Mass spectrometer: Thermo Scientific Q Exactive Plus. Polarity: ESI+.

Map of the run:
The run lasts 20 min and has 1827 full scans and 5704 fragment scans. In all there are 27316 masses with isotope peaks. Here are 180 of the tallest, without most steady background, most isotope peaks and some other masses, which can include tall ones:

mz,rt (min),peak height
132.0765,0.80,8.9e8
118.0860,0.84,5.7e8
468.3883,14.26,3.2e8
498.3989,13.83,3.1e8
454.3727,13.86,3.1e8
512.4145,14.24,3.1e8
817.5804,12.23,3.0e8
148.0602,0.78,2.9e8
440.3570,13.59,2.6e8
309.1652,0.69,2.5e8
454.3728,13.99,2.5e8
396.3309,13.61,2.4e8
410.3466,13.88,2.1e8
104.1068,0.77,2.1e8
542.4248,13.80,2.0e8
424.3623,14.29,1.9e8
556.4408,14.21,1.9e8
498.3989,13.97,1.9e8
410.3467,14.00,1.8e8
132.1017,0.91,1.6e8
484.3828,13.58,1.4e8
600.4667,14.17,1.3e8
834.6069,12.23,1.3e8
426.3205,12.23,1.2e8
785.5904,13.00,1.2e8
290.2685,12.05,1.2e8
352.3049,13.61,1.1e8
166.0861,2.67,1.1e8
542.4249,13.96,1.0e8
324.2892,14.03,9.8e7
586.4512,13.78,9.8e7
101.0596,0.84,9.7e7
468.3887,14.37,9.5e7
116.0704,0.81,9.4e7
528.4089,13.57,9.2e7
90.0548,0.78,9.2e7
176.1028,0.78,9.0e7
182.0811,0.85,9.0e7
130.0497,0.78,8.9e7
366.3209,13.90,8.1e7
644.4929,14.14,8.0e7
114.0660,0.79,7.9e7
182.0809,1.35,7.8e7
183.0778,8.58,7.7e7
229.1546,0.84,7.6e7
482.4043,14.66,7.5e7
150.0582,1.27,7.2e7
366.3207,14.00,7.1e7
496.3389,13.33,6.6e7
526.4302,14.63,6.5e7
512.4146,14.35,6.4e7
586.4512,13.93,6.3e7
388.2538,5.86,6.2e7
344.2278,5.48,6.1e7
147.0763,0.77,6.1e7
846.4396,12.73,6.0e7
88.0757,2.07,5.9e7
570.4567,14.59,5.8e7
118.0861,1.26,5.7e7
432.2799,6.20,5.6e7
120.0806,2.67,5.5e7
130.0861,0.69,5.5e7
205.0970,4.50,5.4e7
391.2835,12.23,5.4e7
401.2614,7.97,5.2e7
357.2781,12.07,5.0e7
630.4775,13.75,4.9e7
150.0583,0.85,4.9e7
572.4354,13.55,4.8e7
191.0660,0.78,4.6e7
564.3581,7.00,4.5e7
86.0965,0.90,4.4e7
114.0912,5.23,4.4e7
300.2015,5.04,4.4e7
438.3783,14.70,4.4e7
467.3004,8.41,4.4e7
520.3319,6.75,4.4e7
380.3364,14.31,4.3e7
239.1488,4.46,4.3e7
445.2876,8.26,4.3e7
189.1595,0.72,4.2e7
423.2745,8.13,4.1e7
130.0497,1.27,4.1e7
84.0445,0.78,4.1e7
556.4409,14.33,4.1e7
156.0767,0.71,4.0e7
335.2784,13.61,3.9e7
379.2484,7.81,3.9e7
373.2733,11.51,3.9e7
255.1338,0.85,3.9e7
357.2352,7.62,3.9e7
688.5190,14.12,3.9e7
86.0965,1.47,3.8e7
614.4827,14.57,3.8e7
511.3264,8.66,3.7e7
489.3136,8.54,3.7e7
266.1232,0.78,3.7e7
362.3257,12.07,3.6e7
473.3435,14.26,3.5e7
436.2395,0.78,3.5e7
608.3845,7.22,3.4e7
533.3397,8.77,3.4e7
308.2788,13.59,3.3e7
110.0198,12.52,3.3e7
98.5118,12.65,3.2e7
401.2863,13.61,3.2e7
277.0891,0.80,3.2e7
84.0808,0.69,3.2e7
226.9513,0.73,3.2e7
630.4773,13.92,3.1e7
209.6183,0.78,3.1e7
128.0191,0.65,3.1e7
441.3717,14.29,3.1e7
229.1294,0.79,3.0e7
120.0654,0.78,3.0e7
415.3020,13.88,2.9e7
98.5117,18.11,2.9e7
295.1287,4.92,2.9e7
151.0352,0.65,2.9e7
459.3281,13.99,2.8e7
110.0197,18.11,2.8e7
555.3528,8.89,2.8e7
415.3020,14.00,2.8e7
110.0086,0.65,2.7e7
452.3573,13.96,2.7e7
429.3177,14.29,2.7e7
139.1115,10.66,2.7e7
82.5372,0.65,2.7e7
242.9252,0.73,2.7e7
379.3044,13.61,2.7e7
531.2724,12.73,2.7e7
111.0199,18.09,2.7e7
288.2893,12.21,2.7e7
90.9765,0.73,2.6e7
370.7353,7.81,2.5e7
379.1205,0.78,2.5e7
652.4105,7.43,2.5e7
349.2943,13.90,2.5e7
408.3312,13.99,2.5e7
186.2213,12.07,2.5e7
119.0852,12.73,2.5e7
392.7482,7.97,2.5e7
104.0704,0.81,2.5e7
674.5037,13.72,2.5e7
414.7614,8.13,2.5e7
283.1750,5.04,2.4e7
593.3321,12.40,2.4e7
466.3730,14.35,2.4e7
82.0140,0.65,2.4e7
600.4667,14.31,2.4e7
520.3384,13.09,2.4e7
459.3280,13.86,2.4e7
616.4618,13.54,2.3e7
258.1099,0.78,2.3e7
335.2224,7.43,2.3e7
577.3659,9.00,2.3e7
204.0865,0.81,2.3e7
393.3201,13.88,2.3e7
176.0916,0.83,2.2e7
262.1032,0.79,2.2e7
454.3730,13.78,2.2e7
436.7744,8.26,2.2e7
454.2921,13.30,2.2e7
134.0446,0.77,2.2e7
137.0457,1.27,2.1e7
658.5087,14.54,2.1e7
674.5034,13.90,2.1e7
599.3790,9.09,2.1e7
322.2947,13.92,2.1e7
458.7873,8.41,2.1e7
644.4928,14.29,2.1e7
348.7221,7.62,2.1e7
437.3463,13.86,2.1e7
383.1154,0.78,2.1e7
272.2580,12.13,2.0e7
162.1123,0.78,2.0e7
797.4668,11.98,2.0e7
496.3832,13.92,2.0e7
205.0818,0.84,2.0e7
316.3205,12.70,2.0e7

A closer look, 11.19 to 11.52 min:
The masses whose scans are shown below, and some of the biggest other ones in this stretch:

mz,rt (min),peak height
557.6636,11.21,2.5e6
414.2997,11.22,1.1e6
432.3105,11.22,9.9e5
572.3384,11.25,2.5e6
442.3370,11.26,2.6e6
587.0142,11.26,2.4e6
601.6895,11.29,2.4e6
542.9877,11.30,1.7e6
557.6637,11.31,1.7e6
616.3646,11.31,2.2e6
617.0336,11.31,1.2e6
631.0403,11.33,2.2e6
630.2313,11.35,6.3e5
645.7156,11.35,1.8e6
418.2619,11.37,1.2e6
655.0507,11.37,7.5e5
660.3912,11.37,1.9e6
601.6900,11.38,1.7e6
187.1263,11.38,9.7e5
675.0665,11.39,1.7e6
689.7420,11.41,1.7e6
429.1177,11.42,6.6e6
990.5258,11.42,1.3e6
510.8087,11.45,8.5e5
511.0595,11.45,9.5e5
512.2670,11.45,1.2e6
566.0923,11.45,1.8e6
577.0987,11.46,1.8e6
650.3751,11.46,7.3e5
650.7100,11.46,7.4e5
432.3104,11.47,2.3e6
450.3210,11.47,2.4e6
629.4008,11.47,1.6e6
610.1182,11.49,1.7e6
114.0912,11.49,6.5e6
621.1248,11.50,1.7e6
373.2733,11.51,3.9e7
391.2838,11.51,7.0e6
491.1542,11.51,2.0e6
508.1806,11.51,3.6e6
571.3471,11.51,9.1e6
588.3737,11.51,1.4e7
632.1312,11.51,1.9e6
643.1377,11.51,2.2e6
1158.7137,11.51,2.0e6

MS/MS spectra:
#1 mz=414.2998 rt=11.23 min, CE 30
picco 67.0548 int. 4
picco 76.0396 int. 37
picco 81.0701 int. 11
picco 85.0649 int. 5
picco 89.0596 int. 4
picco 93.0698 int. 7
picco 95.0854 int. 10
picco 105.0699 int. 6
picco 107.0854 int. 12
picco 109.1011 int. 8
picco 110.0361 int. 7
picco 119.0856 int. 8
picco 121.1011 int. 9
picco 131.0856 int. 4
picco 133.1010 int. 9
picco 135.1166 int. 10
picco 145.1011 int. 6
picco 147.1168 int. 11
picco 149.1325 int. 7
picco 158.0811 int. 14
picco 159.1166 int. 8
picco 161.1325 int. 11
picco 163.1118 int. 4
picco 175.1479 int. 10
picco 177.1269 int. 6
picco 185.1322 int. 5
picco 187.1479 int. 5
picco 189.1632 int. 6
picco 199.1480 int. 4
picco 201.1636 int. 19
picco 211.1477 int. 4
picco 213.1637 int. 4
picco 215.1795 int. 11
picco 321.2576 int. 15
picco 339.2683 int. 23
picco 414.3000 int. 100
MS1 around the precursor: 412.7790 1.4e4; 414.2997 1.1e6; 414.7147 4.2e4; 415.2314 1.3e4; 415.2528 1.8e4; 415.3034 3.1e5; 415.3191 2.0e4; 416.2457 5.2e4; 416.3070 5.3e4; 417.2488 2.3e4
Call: The ion is C26H40NO3+. Class: Steroids and steroid derivatives.
Peak formulas, by exact mass: 67.0548: C5H7+ | 76.0396: C2H6NO2+ | 81.0701: C6H9+ | 85.0649: C5H9O+ | 93.0698: C7H9+ | 95.0854: C7H11+ | 105.0699: C8H9+ | 107.0854: C8H11+ | 109.1011: C8H13+ | 110.0361: C6H6O2+• | 119.0856: C9H11+ | 121.1011: C9H13+ | 131.0856: C10H11+ | 135.1166: C10H15+ | 145.1011: C11H13+ | 147.1168: C11H15+ | 149.1325: C11H17+ | 158.0811: C7H12NO3+ | 159.1166: C12H15+ | 161.1325: C12H17+ | 163.1118: C11H15O+ | 175.1479: C13H19+ | 177.1269: C12H17O+ | 185.1322: C14H17+ | 187.1479: C14H19+ | 189.1632: C14H21+ | 199.1480: C15H19+ | 201.1636: C15H21+ | 211.1477: C16H19+ | 213.1637: C16H21+ | 215.1795: C16H23+ | 321.2576: C24H33+ | 339.2683: C24H35O+ | 414.3000: precursor

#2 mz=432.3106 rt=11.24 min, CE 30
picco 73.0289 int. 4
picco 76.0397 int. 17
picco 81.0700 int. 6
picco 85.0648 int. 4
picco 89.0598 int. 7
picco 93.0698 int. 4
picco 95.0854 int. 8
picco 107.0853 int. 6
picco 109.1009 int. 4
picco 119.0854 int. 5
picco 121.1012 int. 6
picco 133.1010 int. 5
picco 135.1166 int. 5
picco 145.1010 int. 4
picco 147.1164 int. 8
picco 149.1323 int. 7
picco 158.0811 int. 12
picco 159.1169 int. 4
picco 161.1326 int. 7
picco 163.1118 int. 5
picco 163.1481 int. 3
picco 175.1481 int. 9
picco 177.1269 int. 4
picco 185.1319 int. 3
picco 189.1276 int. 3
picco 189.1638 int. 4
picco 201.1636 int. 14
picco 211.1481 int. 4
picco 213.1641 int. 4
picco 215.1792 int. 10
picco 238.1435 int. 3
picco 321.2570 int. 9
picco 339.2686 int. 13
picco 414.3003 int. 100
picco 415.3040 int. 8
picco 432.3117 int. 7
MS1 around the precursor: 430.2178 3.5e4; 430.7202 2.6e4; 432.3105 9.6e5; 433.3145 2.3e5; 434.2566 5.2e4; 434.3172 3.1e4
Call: Neutral formula C26H43NO5 ([M+H-H2O]+); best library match Glycoursodeoxycholic acid, SMILES CC(CCC(=O)NCC(=O)O)C1CCC2C3C(O)CC4CC(O)CCC4(C)C3CCC12C. Compound class: Lipids and lipid-like molecules / Steroids and steroid derivatives.
Peak formulas, by exact mass: 76.0397: C2H6NO2+ | 81.0700: C6H9+ | 93.0698: C7H9+ | 95.0854: C7H11+ | 107.0853: C8H11+ | 109.1009: C8H13+ | 119.0854: C9H11+ | 121.1012: C9H13+ | 135.1166: C10H15+ | 145.1010: C11H13+ | 147.1164: C11H15+ | 149.1323: C11H17+ | 158.0811: C7H12NO3+ from *C(C)CCC(=O)NCC(=O)O | 159.1169: C12H15+ | 161.1326: C12H17+ | 163.1118: C11H15O+ | 163.1481: C12H19+ | 175.1481: C13H19+ | 177.1269: C12H17O+ | 185.1319: C14H17+ | 189.1276: C13H17O+ | 189.1638: C14H21+ | 201.1636: C15H21+ | 211.1481: C16H19+ | 213.1641: C16H21+ | 215.1792: C16H23+ | 238.1435: C13H20NO3+ | 321.2570: C24H33+ | 339.2686: C24H35O+ | 414.3003: C26H40NO3+ | 432.3117: precursor

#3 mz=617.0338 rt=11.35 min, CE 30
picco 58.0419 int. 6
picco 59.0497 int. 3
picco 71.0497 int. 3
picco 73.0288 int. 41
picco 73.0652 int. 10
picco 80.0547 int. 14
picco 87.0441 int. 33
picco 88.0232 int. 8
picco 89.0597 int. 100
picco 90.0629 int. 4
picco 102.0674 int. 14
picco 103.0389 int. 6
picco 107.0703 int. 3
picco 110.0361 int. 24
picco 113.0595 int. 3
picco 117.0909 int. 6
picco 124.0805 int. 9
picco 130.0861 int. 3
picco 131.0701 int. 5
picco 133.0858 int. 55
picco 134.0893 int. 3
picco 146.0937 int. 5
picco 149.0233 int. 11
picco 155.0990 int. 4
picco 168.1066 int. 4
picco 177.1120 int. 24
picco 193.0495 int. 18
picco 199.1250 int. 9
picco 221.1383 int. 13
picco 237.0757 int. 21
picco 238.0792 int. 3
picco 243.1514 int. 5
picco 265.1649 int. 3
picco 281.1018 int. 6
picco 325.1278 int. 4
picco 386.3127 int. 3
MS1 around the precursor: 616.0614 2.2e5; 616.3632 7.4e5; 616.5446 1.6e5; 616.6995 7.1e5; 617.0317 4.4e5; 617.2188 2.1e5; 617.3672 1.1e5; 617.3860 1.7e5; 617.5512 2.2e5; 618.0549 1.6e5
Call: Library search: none. Formula: undetermined. Fragments with one fitting formula: 131.0701 C6H11O3+, 117.0909 C6H13O2+, 103.0389 C4H7O3+, 89.0597 C4H9O2+, 87.0441 C4H7O2+, 73.0652 C4H9O+, 73.0288 C3H5O2+. The spectrum may be mixed.

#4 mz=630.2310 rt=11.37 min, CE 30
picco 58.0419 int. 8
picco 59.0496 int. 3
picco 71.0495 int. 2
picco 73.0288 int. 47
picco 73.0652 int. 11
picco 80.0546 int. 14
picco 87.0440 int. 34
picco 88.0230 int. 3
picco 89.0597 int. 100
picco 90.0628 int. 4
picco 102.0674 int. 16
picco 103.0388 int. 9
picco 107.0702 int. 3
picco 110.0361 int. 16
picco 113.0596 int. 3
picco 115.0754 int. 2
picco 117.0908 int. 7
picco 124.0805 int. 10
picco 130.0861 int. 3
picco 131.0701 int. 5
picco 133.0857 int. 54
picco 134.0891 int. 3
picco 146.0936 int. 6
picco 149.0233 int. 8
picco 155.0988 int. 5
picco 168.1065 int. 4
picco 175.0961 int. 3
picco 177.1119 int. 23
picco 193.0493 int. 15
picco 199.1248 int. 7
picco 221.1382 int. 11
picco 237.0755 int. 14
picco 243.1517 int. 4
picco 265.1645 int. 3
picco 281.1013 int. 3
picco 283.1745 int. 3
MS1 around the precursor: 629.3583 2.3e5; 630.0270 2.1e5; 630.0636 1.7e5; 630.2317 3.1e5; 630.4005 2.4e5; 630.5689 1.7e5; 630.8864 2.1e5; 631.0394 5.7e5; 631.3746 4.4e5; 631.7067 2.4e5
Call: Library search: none. Candidate ion formulas, none certain: C28H41NO13P+ 0.15. Fragments with one fitting formula: 117.0908 C6H13O2+, 103.0388 C4H7O3+, 89.0597 C4H9O2+, 87.0440 C4H7O2+, 73.0652 C4H9O+, 73.0288 C3H5O2+. The spectrum may be mixed.

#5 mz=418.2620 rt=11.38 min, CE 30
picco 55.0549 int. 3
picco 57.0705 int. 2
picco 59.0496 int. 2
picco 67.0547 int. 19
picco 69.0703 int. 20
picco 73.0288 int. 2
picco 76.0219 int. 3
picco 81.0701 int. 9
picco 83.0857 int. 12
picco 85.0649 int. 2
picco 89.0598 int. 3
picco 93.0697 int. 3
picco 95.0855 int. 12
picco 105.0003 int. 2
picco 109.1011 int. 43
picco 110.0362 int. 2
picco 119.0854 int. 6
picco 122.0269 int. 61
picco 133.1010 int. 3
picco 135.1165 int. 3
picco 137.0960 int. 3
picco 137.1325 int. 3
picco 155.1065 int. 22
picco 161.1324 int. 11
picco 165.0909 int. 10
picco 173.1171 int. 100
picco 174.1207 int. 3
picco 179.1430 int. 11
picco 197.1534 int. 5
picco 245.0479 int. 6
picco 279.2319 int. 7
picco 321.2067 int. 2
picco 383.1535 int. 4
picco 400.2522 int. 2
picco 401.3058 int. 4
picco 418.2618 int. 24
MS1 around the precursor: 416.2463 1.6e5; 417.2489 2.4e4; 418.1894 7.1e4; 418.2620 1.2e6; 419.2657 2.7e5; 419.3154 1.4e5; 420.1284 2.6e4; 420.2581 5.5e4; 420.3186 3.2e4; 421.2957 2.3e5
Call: C21H40NO5S+; most likely C21H39NO5S as [M+H]+. No structure assigned. Class: Fatty Acyls.
Peak formulas, by exact mass: 67.0547: C5H7+ | 69.0703: C5H9+ | 81.0701: C6H9+ | 83.0857: C6H11+ | 95.0855: C7H11+ | 109.1011: C8H13+ | 119.0854: C9H11+ | 122.0269: C3H8NO2S+ | 155.1065: C9H15O2+ | 161.1324: C12H17+ | 165.0909: C10H13O2+ | 173.1171: C9H17O3+ | 179.1430: C12H19O+ | 197.1534: C12H21O2+ | 279.2319: C18H31O2+ | 418.2618: precursor

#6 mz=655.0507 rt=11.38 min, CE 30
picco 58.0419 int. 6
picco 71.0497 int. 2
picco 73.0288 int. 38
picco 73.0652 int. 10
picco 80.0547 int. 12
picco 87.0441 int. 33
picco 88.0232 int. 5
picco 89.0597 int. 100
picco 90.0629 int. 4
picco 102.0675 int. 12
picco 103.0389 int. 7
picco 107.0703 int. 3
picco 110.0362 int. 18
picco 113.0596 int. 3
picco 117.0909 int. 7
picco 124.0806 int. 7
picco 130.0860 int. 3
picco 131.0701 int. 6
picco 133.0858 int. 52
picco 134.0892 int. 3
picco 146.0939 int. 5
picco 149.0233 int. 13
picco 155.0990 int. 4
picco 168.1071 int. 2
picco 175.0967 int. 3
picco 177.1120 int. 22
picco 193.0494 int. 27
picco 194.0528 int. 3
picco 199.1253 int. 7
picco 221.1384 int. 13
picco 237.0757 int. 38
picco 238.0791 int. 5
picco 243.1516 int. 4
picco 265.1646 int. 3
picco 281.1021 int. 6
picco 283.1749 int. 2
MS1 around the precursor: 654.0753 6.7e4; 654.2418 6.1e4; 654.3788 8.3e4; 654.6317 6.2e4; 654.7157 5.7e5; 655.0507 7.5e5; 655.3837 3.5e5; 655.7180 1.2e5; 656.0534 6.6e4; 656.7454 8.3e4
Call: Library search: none. Candidate ion formulas, none certain: C17H24N2O23P+ 0.09. Fragments with one fitting formula: 131.0701 C6H11O3+, 117.0909 C6H13O2+, 103.0389 C4H7O3+, 89.0597 C4H9O2+, 87.0441 C4H7O2+, 73.0652 C4H9O+, 73.0288 C3H5O2+. The spectrum may be mixed.

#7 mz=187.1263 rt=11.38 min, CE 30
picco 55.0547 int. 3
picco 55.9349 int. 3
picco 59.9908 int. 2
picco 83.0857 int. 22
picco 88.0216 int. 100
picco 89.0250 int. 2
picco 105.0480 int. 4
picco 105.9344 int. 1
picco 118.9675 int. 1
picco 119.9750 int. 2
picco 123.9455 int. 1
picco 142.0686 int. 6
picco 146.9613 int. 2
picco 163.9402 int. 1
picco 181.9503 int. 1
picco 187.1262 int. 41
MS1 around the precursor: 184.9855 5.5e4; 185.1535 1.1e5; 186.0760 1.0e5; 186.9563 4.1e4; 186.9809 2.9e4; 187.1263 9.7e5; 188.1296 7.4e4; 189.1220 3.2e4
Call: Tentatively 3-cyclohexyl-1,1-dimethylthiourea, CN(C)C(=S)NC1CCCCC1 or a related isomer (C9H18N2S, [M+H]+).
Ranked candidates for C9H18N2S [M+H]+: 3-cyclohexyl-1,1-dimethylthiourea, CN(C)C(=S)NC1CCCCC1: 0.47 | none of these: 0.53
Peak formulas, by exact mass: 83.0857: C6H11+ | 88.0216: C3H6NS+ | 142.0686: C7H12NS+ | 187.1262: precursor

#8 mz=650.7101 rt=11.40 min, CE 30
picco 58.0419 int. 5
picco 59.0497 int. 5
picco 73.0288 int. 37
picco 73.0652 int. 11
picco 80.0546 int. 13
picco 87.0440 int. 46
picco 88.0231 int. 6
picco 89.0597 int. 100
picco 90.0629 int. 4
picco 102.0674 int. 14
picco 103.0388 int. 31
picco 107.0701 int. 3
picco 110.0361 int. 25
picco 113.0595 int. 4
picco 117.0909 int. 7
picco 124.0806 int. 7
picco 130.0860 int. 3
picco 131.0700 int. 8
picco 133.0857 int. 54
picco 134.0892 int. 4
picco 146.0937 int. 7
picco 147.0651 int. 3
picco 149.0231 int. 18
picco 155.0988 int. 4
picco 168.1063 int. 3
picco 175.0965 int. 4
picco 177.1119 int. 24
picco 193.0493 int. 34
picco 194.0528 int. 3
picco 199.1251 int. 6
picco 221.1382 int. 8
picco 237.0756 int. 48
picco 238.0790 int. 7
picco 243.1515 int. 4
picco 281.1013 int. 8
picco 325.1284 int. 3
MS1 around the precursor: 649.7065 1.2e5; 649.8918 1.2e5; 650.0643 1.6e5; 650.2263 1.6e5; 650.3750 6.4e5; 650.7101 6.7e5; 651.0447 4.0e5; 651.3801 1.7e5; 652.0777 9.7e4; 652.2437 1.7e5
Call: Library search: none. Formula: undetermined. Fragments with one fitting formula: 131.0700 C6H11O3+, 117.0909 C6H13O2+, 103.0388 C4H7O3+, 89.0597 C4H9O2+, 87.0440 C4H7O2+, 73.0652 C4H9O+, 73.0288 C3H5O2+. The spectrum may be mixed.

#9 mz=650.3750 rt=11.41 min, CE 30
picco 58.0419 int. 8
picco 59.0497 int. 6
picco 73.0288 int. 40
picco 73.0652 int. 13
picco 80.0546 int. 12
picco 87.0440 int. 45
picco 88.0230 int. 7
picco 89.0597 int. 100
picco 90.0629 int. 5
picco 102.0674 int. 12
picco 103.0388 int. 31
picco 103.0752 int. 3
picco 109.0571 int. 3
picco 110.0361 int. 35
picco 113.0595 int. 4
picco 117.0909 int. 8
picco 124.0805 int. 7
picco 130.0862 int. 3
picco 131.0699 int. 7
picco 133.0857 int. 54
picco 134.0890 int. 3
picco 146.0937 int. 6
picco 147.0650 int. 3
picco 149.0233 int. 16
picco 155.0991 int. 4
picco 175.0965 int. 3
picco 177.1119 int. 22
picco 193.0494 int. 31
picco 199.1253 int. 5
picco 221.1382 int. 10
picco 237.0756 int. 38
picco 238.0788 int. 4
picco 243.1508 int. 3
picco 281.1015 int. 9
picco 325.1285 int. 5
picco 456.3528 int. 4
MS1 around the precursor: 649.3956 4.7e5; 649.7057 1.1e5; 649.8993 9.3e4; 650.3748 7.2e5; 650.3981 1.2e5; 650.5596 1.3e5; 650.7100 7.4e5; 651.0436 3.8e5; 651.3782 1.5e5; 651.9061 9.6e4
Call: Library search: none. Candidate ion formulas, none certain: C31H56NO13+ 0.53. Top candidate: [M+NH4]+ of C31H52O13. If C31H56NO13+: fragment formulas: 325.1285 C16H21O7+, 281.1015 C14H17O6+, 237.0756 C12H13O5+, 221.1382 C10H21O5+, 193.0494 C10H9O4+, 177.1119 C8H17O4+, 149.0233 C8H5O3+, 131.0699 C6H11O3+, 117.0909 C6H13O2+, 113.0595 C6H9O2+, 103.0388 C4H7O3+, 89.0597 C4H9O2+, 87.0440 C4H7O2+, 73.0652 C4H9O+, 73.0288 C3H5O2+, 59.0497 C3H7O+. The spectrum may be mixed.

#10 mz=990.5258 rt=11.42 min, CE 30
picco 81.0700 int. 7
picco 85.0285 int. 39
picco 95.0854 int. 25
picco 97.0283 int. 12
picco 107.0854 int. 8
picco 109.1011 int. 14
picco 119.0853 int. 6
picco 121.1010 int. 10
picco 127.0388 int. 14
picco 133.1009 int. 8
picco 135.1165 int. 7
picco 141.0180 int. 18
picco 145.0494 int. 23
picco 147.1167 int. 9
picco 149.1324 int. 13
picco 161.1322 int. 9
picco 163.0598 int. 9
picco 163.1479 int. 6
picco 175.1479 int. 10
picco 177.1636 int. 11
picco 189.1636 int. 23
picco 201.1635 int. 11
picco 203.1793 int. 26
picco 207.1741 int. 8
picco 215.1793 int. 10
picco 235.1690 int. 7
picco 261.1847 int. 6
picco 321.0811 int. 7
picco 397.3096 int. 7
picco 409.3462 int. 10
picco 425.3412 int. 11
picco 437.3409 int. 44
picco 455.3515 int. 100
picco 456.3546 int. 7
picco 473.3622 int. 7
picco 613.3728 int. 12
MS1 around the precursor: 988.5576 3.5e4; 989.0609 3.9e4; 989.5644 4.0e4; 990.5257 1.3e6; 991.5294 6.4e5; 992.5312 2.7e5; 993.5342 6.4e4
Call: Tentatively CC1(C)CCC2(C(=O)OC3OC(CO)C(O)C(O)C3O)CCC3(C)C(=CCC4C5(C)CCC(OC6OC(C(=O)O)C(O)C(O)C6OC6OC(CO)C(O)C(O)C6O)C(C)(CO)C5CCC43C)C2C1 or a related isomer (C48H76O20, [M+NH4]+). Class: Prenol lipids.
Ranked candidates for C48H76O20 [M+NH4]+: CC1(C)CCC2(C(=O)OC3OC(CO)C(O)C(O)C3O)CCC3(C)C(=CCC4C5(C)CCC(OC6OC(C(=O)O)C(O)C(O)C6OC6OC(CO)C(O)C(O)C6O)C(C)(CO)C5CCC43C)C2C1: 0.10 | CC1(C)CCC2(C(=O)OC3OC(CO)C(O)C(O)C3O)CCC3(C)C(=CCC4C5(C)CCC(OC6OC(C(=O)O)C(O)C(OC7OC(CO)C(O)C(O)C7O)C6O)C(C)(CO)C5CCC43C)C2C1: 0.03 | none of these: 0.87
Peak formulas, by exact mass: 81.0700: C6H9+ | 85.0285: C4H5O2+ | 95.0854: C7H11+ | 97.0283: C5H5O2+ | 107.0854: C8H11+ | 109.1011: C8H13+ | 119.0853: C9H11+ | 121.1010: C9H13+ | 127.0388: C6H7O3+ | 135.1165: C10H15+ | 141.0180: C6H5O4+ | 145.0494: C6H9O4+ | 147.1167: C11H15+ | 149.1324: C11H17+ | 161.1322: C12H17+ | 163.0598: C6H11O5+ | 163.1479: C12H19+ | 175.1479: C13H19+ | 177.1636: C13H21+ | 189.1636: C14H21+ | 201.1635: C15H21+ | 203.1793: C15H23+ | 207.1741: C14H23O+ | 215.1793: C16H23+ | 235.1690: C15H23O2+ | 261.1847: C17H25O2+ | 321.0811: C12H17O10+ | 397.3096: C27H41O2+ | 409.3462: C29H45O+ | 425.3412: C29H45O2+ | 437.3409: C30H45O2+ | 455.3515: C30H47O3+ | 473.3622: C30H49O4+ | 613.3728: C36H53O8+

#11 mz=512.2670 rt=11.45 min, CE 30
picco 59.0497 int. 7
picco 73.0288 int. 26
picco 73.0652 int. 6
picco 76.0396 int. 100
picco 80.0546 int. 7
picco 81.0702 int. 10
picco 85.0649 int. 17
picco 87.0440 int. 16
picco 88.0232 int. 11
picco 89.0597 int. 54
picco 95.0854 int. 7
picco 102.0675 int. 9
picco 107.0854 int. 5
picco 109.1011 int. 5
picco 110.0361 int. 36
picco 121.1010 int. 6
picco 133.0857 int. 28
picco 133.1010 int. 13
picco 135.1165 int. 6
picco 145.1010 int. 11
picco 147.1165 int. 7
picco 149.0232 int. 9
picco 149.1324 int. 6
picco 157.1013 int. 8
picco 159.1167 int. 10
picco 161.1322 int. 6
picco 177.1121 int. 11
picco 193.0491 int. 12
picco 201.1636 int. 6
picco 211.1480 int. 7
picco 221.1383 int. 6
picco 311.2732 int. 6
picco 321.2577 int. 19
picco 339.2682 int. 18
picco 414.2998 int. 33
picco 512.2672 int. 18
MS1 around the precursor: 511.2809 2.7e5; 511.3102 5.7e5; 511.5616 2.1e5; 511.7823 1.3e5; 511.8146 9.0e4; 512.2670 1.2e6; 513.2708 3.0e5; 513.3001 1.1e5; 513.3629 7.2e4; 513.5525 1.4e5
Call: The ion is C26H42NO7S+. Class: Steroids and steroid derivatives.
Ranked candidates: CC(CCC(=O)NCC(=O)O)C1CCC2C3CC=C4CC(OS(=O)(=O)O)CCC4(C)C3CCC12C as [M+H]+: 0.12 | CC(CCC(=O)NCC(=O)O)C1CCC2C3C(O)CC4CC(OS(=O)(=O)O)CCC4(C)C3CCC12C as [M+H-H2O]+: 0.04 | none of these: 0.84
Peak formulas, by exact mass: 59.0497: C3H7O+ | 73.0288: C3H5O2+ | 73.0652: C4H9O+ | 76.0396: C2H6NO2+ | 81.0702: C6H9+ | 85.0649: C5H9O+ | 87.0440: C4H7O2+ | 95.0854: C7H11+ | 107.0854: C8H11+ | 109.1011: C8H13+ | 110.0361: C6H6O2+• | 121.1010: C9H13+ | 135.1165: C10H15+ | 145.1010: C11H13+ | 147.1165: C11H15+ | 149.0232: C8H5O3+ | 149.1324: C11H17+ | 157.1013: C12H13+ | 159.1167: C12H15+ | 161.1322: C12H17+ | 193.0491: C10H9O4+ | 201.1636: C15H21+ | 211.1480: C16H19+ | 311.2732: C23H35+ | 321.2577: C24H33+ | 339.2682: C24H35O+ | 414.2998: C26H40NO3+ | 512.2672: precursor

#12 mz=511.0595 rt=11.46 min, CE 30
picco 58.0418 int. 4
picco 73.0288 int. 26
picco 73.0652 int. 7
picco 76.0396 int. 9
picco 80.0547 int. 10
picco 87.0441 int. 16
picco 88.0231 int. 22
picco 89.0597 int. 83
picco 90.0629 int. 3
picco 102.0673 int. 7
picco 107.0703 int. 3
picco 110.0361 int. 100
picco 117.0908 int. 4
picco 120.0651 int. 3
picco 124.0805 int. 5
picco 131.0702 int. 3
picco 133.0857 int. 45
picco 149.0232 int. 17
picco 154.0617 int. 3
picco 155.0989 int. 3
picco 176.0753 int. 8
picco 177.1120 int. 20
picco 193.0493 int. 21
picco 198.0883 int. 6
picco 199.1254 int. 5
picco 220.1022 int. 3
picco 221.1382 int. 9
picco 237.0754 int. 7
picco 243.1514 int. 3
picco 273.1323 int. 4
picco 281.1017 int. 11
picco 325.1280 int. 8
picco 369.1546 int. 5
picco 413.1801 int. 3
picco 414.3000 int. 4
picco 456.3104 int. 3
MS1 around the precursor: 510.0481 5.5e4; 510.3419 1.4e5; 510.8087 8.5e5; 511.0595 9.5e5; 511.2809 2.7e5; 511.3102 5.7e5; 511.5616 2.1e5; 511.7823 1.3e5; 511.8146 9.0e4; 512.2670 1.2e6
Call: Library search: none. Formula: undetermined. Fragments with one fitting formula: 89.0597 C4H9O2+, 87.0441 C4H7O2+, 76.0396 C2H6NO2+, 73.0652 C4H9O+, 73.0288 C3H5O2+. The spectrum may be mixed.

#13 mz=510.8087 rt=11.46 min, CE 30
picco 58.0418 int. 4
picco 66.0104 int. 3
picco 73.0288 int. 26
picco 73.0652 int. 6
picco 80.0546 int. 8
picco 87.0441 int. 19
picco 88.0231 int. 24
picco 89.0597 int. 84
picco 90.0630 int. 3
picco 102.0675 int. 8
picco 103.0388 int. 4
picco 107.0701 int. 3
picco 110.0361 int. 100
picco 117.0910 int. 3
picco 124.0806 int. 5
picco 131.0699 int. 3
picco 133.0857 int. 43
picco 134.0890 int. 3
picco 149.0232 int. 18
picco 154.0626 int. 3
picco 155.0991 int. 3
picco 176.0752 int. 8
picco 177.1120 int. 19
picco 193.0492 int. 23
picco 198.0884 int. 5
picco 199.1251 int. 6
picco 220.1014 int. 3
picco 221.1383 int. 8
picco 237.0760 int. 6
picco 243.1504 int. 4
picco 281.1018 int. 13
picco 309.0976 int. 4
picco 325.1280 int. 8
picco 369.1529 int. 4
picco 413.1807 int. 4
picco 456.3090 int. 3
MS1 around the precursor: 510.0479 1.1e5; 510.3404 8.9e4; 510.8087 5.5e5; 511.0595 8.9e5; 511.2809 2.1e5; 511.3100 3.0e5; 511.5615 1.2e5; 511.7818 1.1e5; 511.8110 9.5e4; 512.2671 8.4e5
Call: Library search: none. Formula: undetermined. Fragments with one fitting formula: 89.0597 C4H9O2+, 87.0441 C4H7O2+, 73.0652 C4H9O+, 73.0288 C3H5O2+. The spectrum may be mixed.

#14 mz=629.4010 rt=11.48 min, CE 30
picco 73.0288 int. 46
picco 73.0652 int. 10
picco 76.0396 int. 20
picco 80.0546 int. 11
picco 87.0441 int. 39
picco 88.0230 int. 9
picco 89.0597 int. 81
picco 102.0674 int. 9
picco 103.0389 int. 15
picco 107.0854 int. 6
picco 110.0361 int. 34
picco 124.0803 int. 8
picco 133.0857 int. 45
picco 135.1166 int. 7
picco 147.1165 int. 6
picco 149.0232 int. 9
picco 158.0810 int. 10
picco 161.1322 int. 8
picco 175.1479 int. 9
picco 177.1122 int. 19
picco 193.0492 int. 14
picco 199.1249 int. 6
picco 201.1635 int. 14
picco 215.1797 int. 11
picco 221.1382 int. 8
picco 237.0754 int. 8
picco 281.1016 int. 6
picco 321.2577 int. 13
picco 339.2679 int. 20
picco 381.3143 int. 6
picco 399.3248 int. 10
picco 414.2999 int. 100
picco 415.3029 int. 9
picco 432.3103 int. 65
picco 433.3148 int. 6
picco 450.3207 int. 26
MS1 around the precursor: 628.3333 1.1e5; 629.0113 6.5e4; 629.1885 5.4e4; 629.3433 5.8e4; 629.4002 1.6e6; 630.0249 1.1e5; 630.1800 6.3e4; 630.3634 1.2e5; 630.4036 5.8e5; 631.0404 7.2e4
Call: Ion formula probably C32H57N2O10+. Class: Steroids and steroid derivatives.
Peak formulas, by exact mass: 73.0288: C3H5O2+ | 73.0652: C4H9O+ | 76.0396: C2H6NO2+ | 87.0441: C4H7O2+ | 89.0597: C4H9O2+ | 103.0389: C4H7O3+ | 107.0854: C8H11+ | 110.0361: C6H6O2+• | 135.1166: C10H15+ | 147.1165: C11H15+ | 149.0232: C8H5O3+ | 158.0810: C7H12NO3+ | 161.1322: C12H17+ | 175.1479: C13H19+ | 177.1122: C8H17O4+ | 193.0492: C10H9O4+ | 201.1635: C15H21+ | 215.1797: C16H23+ | 221.1382: C10H21O5+ | 237.0754: C12H13O5+ | 281.1016: C14H17O6+ | 321.2577: C24H33+ | 339.2679: C24H35O+ | 399.3248: C27H43O2+ | 432.3103: C26H42NO4+ | 450.3207: C26H44NO5+

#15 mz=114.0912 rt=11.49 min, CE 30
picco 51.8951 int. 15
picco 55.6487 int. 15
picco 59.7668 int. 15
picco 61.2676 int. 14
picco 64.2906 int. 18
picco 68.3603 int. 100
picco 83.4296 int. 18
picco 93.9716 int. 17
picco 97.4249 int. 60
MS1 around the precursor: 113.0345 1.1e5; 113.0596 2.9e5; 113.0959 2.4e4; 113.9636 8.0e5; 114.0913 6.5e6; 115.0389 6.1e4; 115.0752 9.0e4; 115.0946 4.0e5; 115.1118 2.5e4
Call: The ion is C6H12NO+. A better scan would help confirm this. Some main peaks are unassigned, so the spectrum may be mixed.

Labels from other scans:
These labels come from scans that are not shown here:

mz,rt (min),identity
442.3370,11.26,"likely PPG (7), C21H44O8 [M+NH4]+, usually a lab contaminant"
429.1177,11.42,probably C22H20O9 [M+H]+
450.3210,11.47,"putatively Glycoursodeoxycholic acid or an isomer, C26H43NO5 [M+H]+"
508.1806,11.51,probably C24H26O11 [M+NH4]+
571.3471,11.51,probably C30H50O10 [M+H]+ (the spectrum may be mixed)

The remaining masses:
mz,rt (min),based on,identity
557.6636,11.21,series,"probably an ethoxylated polymer, in a series with steps of C2H4O"
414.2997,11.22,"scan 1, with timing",probably [M+H-2H2O]+ of the molecule that gives 432.3105 (putatively Glycoursodeoxycholic acid)
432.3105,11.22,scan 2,"putatively Glycoursodeoxycholic acid, C26H43NO5 [M+H-H2O]+"
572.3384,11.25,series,"probably an ethoxylated polymer, in a series with steps of C2H4O"
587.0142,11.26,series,"probably an ethoxylated polymer, in a series with steps of C2H4O"
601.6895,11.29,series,"probably an ethoxylated polymer, in a series with steps of C2H4O"
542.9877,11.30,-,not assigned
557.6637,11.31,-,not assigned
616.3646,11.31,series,"probably an ethoxylated polymer, in a series with steps of C2H4O"
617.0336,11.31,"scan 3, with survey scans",probably an isotope peak of 616.3646
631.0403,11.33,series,"probably an ethoxylated polymer, in a series with steps of C2H4O"
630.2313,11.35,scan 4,not assigned
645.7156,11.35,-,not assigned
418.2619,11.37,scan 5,probably C21H39NO5S [M+H]+
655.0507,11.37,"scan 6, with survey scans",probably an isotope peak of 654.7158
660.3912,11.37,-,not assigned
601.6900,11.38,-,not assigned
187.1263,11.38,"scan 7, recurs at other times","tentatively 3-cyclohexyl-1,1-dimethylthiourea or an isomer, C9H18N2S [M+H]+ (perhaps background, or a peak's tail)"
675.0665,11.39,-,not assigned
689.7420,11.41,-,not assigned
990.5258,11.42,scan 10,"tentatively CC1(C)CCC2(C(=O)OC3OC(CO)C(O)C(O)C3O)CCC3(C)C(=CCC4C5(C)CCC(OC6OC(C(=O)O)C(O)C(O)C6OC6OC(CO)C(O)C(O)C6O)C(C)(CO)C5CCC43C)C2C1 or an isomer, C48H76O20 [M+NH4]+"
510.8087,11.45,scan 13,not assigned
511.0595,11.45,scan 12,not assigned
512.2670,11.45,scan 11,C26H42NO7S+
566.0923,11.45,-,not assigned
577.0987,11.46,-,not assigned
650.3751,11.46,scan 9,not assigned
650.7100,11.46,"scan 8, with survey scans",probably an isotope peak of 650.3751
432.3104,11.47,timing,probably [M+H-H2O]+ of the molecule that gives 450.3210 (putatively Glycoursodeoxycholic acid or an isomer)
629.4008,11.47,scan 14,tentatively C32H57N2O10+
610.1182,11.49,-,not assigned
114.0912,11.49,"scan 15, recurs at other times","probably C6H12NO+ (the spectrum may be mixed) (perhaps background, or a peak's tail)"
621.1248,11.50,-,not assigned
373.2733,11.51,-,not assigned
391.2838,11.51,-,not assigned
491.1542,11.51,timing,probably [M+H]+ of the molecule that gives 508.1806 (C24H26O11)
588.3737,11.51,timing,probably [M+NH4]+ of the molecule that gives 571.3471 (C30H50O10)
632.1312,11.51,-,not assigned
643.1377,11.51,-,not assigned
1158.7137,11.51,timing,probably [2M+NH4]+ of the molecule that gives 571.3471 (C30H50O10)

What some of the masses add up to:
- At 11.22 min, 2 masses probably come from one molecule, putatively Glycoursodeoxycholic acid (C26H43NO5): 432.3105 [M+H-H2O]+ and 414.2997 [M+H-2H2O]+.
- At 11.47 min, 2 masses probably come from one molecule, putatively Glycoursodeoxycholic acid or an isomer (C26H43NO5): 450.3210 [M+H]+ and 432.3104 [M+H-H2O]+.
- At 11.51 min, 3 masses probably come from one molecule, C30H50O10: 571.3471 [M+H]+, 588.3737 [M+NH4]+ and 1158.7137 [2M+NH4]+.
- At 11.51 min, 2 masses probably come from one molecule, C24H26O11: 508.1806 [M+NH4]+ and 491.1542 [M+H]+.